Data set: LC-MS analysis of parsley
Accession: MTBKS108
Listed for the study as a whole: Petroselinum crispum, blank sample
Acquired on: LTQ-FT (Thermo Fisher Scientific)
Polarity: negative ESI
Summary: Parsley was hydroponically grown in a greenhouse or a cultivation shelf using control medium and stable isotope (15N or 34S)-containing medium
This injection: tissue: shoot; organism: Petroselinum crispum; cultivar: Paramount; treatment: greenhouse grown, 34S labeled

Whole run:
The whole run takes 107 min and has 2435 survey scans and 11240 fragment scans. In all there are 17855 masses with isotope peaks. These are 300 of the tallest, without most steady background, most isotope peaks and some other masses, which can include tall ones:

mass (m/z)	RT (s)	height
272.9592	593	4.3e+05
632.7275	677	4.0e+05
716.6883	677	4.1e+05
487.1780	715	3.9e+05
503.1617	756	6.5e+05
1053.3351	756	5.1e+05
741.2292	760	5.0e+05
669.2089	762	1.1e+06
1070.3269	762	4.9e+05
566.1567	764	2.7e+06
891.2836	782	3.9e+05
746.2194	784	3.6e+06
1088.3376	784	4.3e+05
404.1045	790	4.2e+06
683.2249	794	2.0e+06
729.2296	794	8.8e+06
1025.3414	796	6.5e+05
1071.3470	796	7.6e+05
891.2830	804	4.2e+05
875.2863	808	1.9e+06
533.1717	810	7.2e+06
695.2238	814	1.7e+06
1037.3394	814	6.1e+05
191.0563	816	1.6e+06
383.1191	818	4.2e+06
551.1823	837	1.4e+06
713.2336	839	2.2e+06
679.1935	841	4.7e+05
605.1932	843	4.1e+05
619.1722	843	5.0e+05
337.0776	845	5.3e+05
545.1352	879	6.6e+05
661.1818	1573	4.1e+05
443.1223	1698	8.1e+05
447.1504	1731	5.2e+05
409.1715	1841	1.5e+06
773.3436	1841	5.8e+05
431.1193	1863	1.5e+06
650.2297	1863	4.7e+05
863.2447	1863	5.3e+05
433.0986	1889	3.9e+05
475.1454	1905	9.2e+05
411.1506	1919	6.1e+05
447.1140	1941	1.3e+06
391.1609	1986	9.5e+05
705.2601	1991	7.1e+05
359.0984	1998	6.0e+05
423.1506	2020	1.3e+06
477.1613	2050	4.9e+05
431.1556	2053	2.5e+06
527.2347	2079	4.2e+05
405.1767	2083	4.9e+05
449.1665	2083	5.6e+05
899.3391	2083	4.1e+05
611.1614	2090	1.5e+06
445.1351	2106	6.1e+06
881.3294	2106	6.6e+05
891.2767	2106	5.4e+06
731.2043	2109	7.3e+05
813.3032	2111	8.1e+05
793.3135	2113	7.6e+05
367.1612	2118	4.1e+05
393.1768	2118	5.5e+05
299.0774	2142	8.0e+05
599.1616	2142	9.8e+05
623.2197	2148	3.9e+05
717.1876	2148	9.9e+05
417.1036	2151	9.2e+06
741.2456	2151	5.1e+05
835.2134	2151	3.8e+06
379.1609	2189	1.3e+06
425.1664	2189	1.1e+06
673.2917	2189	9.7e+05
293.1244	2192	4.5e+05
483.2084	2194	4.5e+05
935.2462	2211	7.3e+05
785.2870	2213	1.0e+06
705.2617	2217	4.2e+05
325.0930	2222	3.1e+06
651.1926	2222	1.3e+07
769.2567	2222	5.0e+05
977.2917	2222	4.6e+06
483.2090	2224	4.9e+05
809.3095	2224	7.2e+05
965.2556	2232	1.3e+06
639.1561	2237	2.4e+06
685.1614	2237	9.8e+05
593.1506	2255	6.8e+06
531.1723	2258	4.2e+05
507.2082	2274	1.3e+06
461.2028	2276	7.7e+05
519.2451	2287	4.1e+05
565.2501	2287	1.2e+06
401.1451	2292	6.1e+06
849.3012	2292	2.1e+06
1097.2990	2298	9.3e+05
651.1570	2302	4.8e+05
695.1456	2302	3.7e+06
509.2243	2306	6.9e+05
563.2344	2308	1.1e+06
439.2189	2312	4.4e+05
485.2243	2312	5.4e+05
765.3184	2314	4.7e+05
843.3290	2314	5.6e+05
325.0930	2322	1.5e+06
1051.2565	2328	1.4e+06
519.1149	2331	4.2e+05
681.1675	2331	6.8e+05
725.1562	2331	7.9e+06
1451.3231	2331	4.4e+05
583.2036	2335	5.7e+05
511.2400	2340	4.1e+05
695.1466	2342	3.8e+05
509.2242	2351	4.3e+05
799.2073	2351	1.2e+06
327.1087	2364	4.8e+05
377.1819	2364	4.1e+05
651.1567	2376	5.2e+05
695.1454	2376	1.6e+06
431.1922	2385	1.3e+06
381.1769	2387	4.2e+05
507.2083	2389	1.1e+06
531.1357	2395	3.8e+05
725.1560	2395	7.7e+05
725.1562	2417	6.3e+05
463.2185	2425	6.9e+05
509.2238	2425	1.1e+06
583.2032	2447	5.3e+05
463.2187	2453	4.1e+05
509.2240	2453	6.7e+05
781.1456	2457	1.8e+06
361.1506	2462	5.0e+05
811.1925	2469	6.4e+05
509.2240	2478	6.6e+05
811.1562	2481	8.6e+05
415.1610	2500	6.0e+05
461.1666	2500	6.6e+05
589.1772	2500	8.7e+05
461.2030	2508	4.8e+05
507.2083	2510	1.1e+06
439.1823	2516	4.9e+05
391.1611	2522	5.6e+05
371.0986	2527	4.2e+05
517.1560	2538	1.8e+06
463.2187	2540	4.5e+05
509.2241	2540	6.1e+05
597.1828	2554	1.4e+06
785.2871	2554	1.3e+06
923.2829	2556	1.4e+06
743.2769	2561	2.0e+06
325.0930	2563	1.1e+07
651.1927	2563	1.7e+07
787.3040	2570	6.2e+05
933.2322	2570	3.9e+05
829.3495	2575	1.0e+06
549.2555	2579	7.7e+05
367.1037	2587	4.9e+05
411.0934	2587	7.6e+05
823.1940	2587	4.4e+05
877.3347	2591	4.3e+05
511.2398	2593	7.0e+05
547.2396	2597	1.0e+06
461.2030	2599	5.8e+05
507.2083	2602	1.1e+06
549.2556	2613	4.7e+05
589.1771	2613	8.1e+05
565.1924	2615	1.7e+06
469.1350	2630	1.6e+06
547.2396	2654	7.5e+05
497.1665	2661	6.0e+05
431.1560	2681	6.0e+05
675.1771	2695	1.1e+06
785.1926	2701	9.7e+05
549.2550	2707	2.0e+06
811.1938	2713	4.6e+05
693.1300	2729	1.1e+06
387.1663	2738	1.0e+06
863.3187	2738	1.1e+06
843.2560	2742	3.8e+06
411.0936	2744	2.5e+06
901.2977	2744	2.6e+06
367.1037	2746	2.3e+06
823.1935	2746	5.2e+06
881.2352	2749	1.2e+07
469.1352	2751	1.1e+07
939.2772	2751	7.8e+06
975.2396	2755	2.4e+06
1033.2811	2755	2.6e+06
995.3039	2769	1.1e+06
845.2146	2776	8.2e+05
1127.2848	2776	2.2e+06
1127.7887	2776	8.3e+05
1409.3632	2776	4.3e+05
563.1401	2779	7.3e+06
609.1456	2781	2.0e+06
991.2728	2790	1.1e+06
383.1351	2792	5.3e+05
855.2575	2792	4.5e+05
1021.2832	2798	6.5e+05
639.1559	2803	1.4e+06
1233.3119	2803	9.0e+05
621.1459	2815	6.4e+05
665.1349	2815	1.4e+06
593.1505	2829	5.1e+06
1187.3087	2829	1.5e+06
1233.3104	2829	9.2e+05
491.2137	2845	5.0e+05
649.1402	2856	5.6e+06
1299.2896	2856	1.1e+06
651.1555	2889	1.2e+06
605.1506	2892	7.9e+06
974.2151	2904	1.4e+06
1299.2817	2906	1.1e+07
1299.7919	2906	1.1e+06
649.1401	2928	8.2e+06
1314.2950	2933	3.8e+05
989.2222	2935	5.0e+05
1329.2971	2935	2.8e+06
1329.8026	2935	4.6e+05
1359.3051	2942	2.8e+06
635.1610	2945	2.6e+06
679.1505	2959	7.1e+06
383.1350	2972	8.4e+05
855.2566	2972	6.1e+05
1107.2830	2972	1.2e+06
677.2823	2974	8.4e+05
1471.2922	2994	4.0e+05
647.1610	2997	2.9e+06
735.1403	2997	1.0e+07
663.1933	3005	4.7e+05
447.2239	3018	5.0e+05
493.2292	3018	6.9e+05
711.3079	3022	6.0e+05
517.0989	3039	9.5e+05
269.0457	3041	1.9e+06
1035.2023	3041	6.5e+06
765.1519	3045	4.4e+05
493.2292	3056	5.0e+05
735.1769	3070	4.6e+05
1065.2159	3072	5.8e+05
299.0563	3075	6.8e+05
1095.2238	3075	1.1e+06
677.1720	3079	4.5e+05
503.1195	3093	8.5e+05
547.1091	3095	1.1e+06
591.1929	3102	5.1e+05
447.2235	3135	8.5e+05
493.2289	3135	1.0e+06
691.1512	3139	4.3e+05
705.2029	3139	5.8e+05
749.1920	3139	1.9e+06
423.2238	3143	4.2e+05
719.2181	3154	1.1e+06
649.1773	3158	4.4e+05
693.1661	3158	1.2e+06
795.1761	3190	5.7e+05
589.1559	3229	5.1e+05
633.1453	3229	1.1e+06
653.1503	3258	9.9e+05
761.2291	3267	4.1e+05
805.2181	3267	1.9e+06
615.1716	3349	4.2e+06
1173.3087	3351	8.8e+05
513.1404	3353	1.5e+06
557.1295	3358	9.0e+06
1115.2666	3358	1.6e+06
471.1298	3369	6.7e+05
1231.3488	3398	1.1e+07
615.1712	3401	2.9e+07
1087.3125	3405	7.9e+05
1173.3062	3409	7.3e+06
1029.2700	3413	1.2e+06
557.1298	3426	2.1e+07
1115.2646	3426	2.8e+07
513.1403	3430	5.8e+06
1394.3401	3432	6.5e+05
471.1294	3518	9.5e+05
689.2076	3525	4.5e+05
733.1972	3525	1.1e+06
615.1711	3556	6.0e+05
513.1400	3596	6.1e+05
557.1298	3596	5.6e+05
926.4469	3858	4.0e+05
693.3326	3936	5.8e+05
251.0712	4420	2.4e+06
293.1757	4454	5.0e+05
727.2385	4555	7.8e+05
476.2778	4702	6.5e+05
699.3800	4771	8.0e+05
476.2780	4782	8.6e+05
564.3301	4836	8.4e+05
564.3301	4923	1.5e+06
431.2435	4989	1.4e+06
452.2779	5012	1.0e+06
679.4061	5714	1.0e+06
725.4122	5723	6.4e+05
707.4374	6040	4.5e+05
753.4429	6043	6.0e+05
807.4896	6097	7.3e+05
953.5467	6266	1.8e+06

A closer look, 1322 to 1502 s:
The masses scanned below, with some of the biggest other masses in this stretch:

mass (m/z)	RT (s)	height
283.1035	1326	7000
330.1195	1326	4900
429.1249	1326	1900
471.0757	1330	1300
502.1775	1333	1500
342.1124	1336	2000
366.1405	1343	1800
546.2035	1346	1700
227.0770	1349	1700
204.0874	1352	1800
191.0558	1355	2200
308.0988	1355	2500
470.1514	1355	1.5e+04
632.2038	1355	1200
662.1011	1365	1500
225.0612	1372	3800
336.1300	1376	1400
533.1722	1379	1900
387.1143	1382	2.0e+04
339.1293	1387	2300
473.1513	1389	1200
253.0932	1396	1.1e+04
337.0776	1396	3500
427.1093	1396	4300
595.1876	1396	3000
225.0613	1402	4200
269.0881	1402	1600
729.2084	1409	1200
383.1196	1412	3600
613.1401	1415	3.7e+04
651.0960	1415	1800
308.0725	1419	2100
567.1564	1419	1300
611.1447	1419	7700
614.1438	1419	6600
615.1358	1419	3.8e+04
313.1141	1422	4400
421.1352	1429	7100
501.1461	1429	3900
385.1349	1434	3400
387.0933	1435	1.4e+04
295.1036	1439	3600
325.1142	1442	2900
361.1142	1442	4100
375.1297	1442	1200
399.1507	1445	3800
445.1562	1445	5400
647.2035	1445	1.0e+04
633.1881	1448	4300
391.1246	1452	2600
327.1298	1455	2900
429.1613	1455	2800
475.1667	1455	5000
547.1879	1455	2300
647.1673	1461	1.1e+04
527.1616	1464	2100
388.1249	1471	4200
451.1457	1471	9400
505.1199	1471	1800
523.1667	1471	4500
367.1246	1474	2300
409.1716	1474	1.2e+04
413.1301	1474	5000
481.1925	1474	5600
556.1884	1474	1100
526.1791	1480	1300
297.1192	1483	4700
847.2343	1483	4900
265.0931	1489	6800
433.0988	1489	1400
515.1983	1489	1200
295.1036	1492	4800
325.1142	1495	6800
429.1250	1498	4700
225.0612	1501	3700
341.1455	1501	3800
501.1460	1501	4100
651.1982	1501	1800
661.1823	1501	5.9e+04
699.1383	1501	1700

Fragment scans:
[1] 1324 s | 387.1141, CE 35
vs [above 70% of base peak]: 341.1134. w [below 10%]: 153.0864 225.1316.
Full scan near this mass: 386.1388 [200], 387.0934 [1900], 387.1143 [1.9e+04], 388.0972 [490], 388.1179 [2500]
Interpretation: Ion formula probably C13H23O13-.

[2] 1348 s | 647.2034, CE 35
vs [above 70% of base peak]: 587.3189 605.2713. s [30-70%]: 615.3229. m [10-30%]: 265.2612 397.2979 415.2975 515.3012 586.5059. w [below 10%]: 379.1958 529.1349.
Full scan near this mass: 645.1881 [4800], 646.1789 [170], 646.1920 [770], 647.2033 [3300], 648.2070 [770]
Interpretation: Ion formula probably C24H39O20-. Much of the strong signal is not assigned to this ion.

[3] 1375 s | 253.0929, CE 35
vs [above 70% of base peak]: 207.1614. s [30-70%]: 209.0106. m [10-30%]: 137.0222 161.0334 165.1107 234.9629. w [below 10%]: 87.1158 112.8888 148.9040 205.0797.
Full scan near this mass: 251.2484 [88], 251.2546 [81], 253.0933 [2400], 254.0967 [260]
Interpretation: Ion formula probably C9H17O8-. This scan alone may not settle the call. Much of the strong signal is not assigned to this ion.

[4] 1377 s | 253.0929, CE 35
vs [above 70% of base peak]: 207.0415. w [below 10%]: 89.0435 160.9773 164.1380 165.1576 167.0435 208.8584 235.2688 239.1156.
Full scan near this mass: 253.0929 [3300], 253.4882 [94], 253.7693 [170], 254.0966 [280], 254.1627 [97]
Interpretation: Ion formula probably C9H17O8-. This scan alone may not settle the call. Much of the strong signal is not assigned to this ion.

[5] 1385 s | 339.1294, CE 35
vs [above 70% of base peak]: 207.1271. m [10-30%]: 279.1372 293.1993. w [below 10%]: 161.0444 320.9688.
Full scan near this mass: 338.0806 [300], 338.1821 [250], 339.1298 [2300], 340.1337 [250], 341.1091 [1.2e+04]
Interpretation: Ion formula probably C13H23O10-. This scan alone may not settle the call. Much of the strong signal is not assigned to this ion.

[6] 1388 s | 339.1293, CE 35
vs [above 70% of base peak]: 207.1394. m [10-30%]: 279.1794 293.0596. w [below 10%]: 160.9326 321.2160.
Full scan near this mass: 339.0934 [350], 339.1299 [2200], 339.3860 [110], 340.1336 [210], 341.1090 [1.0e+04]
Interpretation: Ion formula probably C13H23O10-. This scan alone may not settle the call. Much of the strong signal is not assigned to this ion.

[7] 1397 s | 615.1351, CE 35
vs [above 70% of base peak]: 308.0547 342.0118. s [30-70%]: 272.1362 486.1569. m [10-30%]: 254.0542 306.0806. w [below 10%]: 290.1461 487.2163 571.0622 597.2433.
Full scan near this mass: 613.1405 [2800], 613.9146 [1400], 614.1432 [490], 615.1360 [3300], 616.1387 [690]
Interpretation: Ion formula probably C20H30N4O16P-. What was isolated is the M+2 isotope of that ion.

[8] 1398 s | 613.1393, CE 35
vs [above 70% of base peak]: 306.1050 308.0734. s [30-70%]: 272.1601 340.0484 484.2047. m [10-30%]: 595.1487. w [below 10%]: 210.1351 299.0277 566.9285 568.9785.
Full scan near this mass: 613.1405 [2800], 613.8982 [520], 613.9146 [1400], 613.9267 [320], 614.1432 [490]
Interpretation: Composition C20H30N4O16P-; not identified further. This scan alone may not settle the call.

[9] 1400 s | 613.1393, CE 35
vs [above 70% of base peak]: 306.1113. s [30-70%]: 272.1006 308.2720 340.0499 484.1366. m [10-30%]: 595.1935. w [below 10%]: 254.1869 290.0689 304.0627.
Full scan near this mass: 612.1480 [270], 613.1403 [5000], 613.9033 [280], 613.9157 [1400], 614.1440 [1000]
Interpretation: [M-H]- of C20H31N4O16P, probably CMP-N-acetyl-beta-neuraminate, CC(=O)NC1C(O)CC(OP(=O)(O)OCC2OC(n3ccc(N)nc3=O)C(O)C2O)(C(=O)O)OC1C(O)C(O)CO. Likely class: Pyrimidine nucleotides. This scan alone may not settle the call.
Chance of each structure for C20H31N4O16P [M-H]-: CMP-N-acetyl-beta-neuraminate, CC(=O)NC1C(O)CC(OP(=O)(O)OCC2OC(n3ccc(N)nc3=O)C(O)C2O)(C(=O)O)OC1C(O)C(O)CO, p=74%; not listed, p=26%
Assigned peaks: 306.1113 C12H21NO6P-; 290.0689 C13H13N3O3P-; 272.1006 C7H19N3O6P-; 254.1869 C13H24N3O2-

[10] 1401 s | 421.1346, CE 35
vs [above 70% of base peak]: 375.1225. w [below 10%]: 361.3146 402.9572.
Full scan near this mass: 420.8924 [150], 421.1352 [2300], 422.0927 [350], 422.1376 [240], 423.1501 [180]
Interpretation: Ion formula probably C17H25O12-. Much of the strong signal is not assigned to this ion.

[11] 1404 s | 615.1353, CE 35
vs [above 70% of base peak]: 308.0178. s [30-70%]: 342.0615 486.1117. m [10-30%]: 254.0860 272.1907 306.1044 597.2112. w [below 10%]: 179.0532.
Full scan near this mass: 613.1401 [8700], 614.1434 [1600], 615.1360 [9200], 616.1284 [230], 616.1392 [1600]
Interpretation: Tentatively CMP-N-acetyl-beta-neuraminate, CC(=O)NC1C(O)CC(OP(=O)(O)OCC2OC(n3ccc(N)nc3=O)C(O)C2O)(C(=O)O)OC1C(O)C(O)CO (C20H31N4O16P, [M-H]-). What was isolated is the M+2 isotope of that ion.

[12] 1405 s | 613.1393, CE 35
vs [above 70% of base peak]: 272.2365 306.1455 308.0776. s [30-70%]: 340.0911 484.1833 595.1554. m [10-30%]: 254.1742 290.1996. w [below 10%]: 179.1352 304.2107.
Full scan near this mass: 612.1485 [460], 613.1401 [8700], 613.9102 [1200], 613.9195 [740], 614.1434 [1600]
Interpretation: [M-H]- of C20H31N4O16P, probably CMP-N-acetyl-beta-neuraminate, CC(=O)NC1C(O)CC(OP(=O)(O)OCC2OC(n3ccc(N)nc3=O)C(O)C2O)(C(=O)O)OC1C(O)C(O)CO. Likely class: Pyrimidine nucleotides. This scan alone may not settle the call.
Chance of each structure for C20H31N4O16P [M-H]-: CMP-N-acetyl-beta-neuraminate, CC(=O)NC1C(O)CC(OP(=O)(O)OCC2OC(n3ccc(N)nc3=O)C(O)C2O)(C(=O)O)OC1C(O)C(O)CO, p=74%; not listed, p=26%
Assigned peaks: 340.0911 C10H19N3O8P-; 308.0776 C14H14NO7-; 306.1455 C15H20N3O4-; 254.1742 C12H22N4O2-•

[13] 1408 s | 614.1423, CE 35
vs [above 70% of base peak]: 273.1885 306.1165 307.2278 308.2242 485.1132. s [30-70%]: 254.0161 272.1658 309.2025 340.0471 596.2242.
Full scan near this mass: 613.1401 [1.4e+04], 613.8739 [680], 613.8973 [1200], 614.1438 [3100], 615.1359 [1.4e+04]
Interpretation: Ion formula probably C20H30N4O16P-. What was isolated is the M+1 isotope of that ion. The spectrum may be mixed.

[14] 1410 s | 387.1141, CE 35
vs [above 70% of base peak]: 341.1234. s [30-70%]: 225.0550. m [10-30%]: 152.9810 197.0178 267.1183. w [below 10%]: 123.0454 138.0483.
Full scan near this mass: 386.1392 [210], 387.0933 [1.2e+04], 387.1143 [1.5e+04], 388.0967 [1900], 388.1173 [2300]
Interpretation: Tentative formulas, best first: C16H24N2O5PS-, score 0.54.

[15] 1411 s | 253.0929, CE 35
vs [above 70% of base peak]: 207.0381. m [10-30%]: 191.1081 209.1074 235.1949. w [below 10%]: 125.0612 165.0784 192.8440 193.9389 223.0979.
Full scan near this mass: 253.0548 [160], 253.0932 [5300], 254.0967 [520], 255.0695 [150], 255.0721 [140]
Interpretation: Ion formula probably C9H17O8-. Much of the strong signal is not assigned to this ion.

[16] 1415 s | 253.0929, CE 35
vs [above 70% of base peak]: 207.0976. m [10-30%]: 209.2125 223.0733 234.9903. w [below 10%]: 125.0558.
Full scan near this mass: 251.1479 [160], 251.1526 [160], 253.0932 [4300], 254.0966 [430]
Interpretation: Ion formula probably C9H17O8-. This scan alone may not settle the call. Much of the strong signal is not assigned to this ion.

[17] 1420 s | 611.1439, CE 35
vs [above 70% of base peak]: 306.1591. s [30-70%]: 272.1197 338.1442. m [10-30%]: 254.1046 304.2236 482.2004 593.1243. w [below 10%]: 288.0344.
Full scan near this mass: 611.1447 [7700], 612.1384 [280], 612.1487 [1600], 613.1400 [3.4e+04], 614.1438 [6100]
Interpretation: Ion formula probably C20H31N6O12S2-.

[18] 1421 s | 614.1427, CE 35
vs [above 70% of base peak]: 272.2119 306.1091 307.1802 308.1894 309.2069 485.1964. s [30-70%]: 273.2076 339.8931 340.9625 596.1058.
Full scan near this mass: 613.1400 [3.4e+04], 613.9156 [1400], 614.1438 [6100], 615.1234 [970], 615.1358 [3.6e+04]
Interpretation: Ion formula probably C20H30N4O16P-. What was isolated is the M+1 isotope of that ion.

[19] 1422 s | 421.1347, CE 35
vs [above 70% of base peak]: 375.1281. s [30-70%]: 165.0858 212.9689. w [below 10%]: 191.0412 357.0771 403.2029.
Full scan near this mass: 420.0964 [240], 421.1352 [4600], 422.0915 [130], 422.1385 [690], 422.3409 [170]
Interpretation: Ion formula probably C17H25O12-.
Assigned peaks: 375.1281 C16H23O10- (CH2O2 lost)

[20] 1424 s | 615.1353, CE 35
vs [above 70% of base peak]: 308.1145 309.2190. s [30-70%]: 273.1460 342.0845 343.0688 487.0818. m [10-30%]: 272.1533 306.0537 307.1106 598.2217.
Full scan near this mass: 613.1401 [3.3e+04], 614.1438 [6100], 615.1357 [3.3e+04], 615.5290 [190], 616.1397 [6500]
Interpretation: Tentative formulas, best first: C21H33N2O15P2-, score 0.29.

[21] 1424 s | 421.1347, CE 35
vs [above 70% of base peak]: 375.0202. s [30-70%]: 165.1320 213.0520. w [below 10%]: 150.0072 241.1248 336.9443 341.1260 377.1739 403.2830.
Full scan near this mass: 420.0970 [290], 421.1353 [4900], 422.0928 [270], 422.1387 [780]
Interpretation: Ion formula probably C17H25O12-. This scan alone may not settle the call. Much of the strong signal is not assigned to this ion.

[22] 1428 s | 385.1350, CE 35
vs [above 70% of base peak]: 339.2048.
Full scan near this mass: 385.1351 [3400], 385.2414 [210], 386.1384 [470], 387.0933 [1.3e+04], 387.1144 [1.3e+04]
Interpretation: Ion formula probably C14H25O12-. Another ion of the same compound would help confirm this. Much of the strong signal is not assigned to this ion.

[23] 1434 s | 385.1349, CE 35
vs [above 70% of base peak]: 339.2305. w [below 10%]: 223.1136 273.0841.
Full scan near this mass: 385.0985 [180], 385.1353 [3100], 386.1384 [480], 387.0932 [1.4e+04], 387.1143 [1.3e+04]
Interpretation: Ion formula probably C14H25O12-. Another ion of the same compound would help confirm this. Much of the strong signal is not assigned to this ion.

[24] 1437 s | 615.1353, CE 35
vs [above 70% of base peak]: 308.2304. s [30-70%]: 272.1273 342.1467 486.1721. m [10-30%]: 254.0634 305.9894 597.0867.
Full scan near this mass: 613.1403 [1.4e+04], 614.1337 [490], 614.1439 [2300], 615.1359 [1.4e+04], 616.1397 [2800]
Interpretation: Ion formula probably C20H30N4O16P-. What was isolated is the M+2 isotope of that ion.

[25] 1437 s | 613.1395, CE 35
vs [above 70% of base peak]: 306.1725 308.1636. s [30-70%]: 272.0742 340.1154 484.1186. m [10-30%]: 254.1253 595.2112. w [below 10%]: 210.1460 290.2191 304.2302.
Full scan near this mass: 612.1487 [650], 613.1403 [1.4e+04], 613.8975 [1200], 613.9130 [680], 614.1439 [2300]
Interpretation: [M-H]- of C20H31N4O16P, probably CMP-N-acetyl-beta-neuraminate, CC(=O)NC1C(O)CC(OP(=O)(O)OCC2OC(n3ccc(N)nc3=O)C(O)C2O)(C(=O)O)OC1C(O)C(O)CO. Likely class: Pyrimidine nucleotides. This scan alone may not settle the call.
Chance of each structure for C20H31N4O16P [M-H]-: CMP-N-acetyl-beta-neuraminate, CC(=O)NC1C(O)CC(OP(=O)(O)OCC2OC(n3ccc(N)nc3=O)C(O)C2O)(C(=O)O)OC1C(O)C(O)CO, p=74%; not listed, p=26%
Assigned peaks: 306.1725 C17H24NO4-; 272.0742 C6H14N3O9-; 254.1253 C9H20NO7-; 210.1460 C7H20N3O4-

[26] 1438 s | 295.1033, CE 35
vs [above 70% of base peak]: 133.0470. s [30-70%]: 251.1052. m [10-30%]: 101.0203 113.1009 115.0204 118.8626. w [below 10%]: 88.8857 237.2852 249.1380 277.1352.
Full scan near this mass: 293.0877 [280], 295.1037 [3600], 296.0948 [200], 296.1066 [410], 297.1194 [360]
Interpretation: Ion formula probably C11H19O9-. Much of the strong signal is not assigned to this ion.

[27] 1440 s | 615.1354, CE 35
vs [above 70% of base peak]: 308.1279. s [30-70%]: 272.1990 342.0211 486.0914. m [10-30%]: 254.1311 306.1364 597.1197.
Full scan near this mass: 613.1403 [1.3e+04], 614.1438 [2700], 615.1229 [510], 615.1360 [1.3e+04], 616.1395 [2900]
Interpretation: Ion formula probably C20H30N4O16P-. What was isolated is the M+2 isotope of that ion.

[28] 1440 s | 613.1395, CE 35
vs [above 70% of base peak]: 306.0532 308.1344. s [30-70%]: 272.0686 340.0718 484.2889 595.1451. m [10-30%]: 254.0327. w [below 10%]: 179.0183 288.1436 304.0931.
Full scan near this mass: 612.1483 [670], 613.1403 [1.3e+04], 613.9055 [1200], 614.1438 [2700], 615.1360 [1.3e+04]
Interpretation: Ion formula probably C20H30N4O16P-.
Chance of each structure for C20H31N4O16P [M-H]-: CMP-N-acetyl-beta-neuraminate, CC(=O)NC1C(O)CC(OP(=O)(O)OCC2OC(n3ccc(N)nc3=O)C(O)C2O)(C(=O)O)OC1C(O)C(O)CO, p=29%; not listed, p=71%
Assigned peaks: 308.1344 C12H22NO8-; 254.0327 C9H9N3O4P-

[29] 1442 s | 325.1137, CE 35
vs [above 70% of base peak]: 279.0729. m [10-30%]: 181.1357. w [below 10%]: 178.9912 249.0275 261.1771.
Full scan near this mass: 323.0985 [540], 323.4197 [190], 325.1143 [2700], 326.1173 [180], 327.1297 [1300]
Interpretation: Mass differences fit C2H6O to 279.0729. Tentative formulas, best first: C13H17N4O6-, score 0.10.

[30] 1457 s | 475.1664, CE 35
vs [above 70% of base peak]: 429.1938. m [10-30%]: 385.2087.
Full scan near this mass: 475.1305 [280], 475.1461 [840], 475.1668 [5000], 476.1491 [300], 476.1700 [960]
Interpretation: Tentative formulas, best first: C25H26F3N2O2S-, score 0.48; C28H28FN2S2-, score 0.20.

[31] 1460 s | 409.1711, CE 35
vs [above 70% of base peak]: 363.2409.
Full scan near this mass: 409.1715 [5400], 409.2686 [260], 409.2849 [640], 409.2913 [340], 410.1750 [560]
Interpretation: Ion formula probably C17H29O11-. This scan alone may not settle the call. Much of the strong signal is not assigned to this ion.

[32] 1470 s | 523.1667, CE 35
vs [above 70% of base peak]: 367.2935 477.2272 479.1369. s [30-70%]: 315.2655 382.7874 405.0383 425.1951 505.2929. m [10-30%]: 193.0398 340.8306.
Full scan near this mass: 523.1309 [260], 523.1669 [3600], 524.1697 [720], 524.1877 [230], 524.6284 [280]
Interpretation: Ion formula probably C19H30F3O13-. Another ion of the same compound would help confirm this. Much of the strong signal is not assigned to this ion.

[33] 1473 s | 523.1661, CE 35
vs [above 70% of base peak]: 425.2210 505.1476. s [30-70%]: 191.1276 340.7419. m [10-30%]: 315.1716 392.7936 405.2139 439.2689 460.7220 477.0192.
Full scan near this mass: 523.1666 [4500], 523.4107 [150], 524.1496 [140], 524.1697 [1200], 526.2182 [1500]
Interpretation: Ion formula probably C19H30F3O13-. Another ion of the same compound would help confirm this. Much of the strong signal is not assigned to this ion.

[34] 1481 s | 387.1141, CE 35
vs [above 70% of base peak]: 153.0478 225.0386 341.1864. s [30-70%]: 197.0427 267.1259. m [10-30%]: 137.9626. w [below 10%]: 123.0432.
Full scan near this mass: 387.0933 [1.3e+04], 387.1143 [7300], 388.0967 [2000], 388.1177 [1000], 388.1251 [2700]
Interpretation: Ion formula probably C13H23O13-. Another ion of the same compound would help confirm this. Much of the strong signal is not assigned to this ion. The spectrum may be mixed.

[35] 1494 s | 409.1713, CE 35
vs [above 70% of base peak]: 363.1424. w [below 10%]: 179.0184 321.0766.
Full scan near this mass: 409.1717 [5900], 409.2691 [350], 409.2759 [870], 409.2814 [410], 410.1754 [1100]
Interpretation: Composition C17H29O11-; not identified further. This scan alone may not settle the call. Much of the strong signal is not assigned to this ion.

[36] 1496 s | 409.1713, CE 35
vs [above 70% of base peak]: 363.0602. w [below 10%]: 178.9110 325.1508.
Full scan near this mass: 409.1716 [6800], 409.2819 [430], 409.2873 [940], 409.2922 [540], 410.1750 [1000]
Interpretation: Composition C17H29O11-; not identified further. This scan alone may not settle the call. Much of the strong signal is not assigned to this ion.

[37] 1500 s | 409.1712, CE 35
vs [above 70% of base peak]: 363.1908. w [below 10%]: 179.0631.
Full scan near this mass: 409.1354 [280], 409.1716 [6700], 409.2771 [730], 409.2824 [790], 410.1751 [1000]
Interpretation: Composition C17H29O11-; not identified further. This scan alone may not settle the call. Much of the strong signal is not assigned to this ion.

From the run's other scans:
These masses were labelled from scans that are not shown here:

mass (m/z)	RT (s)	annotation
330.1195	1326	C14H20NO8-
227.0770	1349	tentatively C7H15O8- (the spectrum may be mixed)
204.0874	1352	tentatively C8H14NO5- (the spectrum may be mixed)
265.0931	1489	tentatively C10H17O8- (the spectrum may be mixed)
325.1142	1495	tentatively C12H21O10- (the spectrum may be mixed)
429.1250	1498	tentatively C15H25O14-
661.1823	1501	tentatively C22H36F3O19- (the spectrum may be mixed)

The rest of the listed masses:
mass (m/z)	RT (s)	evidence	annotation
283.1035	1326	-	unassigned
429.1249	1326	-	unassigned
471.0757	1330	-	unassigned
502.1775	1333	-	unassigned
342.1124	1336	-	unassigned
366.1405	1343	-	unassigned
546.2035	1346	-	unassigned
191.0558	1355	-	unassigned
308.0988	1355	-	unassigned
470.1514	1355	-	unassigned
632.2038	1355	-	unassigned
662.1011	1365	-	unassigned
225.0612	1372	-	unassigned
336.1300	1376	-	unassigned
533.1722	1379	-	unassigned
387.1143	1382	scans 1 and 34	tentatively C13H23O13-
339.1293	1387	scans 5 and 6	tentatively C13H23O10- (the spectrum may be mixed)
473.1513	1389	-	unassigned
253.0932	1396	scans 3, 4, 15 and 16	tentatively C9H17O8- (the spectrum may be mixed)
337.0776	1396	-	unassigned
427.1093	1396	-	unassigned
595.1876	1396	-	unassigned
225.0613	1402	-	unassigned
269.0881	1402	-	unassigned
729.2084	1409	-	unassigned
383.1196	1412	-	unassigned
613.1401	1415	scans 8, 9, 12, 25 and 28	likely CMP-N-acetyl-beta-neuraminate, C20H31N4O16P [M-H]-
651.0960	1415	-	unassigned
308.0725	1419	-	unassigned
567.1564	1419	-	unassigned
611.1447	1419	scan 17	tentatively C20H31N6O12S2-
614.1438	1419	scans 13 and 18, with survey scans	probably an isotope peak of 613.1401
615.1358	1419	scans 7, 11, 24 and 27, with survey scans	probably an isotope peak of 613.1401
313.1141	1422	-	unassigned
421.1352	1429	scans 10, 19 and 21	tentatively C17H25O12- (the spectrum may be mixed)
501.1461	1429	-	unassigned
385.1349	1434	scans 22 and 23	tentatively C14H25O12- (the spectrum may be mixed)
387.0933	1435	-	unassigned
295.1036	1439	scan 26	tentatively C11H19O9- (the spectrum may be mixed)
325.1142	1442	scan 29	unassigned
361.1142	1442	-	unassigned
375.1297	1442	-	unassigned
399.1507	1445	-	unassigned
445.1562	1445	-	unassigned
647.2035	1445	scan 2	tentatively C24H39O20- (the spectrum may be mixed)
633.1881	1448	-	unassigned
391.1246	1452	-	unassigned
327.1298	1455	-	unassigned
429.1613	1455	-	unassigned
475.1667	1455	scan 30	unassigned
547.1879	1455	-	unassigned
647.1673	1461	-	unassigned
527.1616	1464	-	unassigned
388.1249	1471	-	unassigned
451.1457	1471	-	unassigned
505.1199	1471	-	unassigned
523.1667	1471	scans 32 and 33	tentatively C19H30F3O13- (the spectrum may be mixed)
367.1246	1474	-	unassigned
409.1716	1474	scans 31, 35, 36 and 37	tentatively C17H29O11- (the spectrum may be mixed)
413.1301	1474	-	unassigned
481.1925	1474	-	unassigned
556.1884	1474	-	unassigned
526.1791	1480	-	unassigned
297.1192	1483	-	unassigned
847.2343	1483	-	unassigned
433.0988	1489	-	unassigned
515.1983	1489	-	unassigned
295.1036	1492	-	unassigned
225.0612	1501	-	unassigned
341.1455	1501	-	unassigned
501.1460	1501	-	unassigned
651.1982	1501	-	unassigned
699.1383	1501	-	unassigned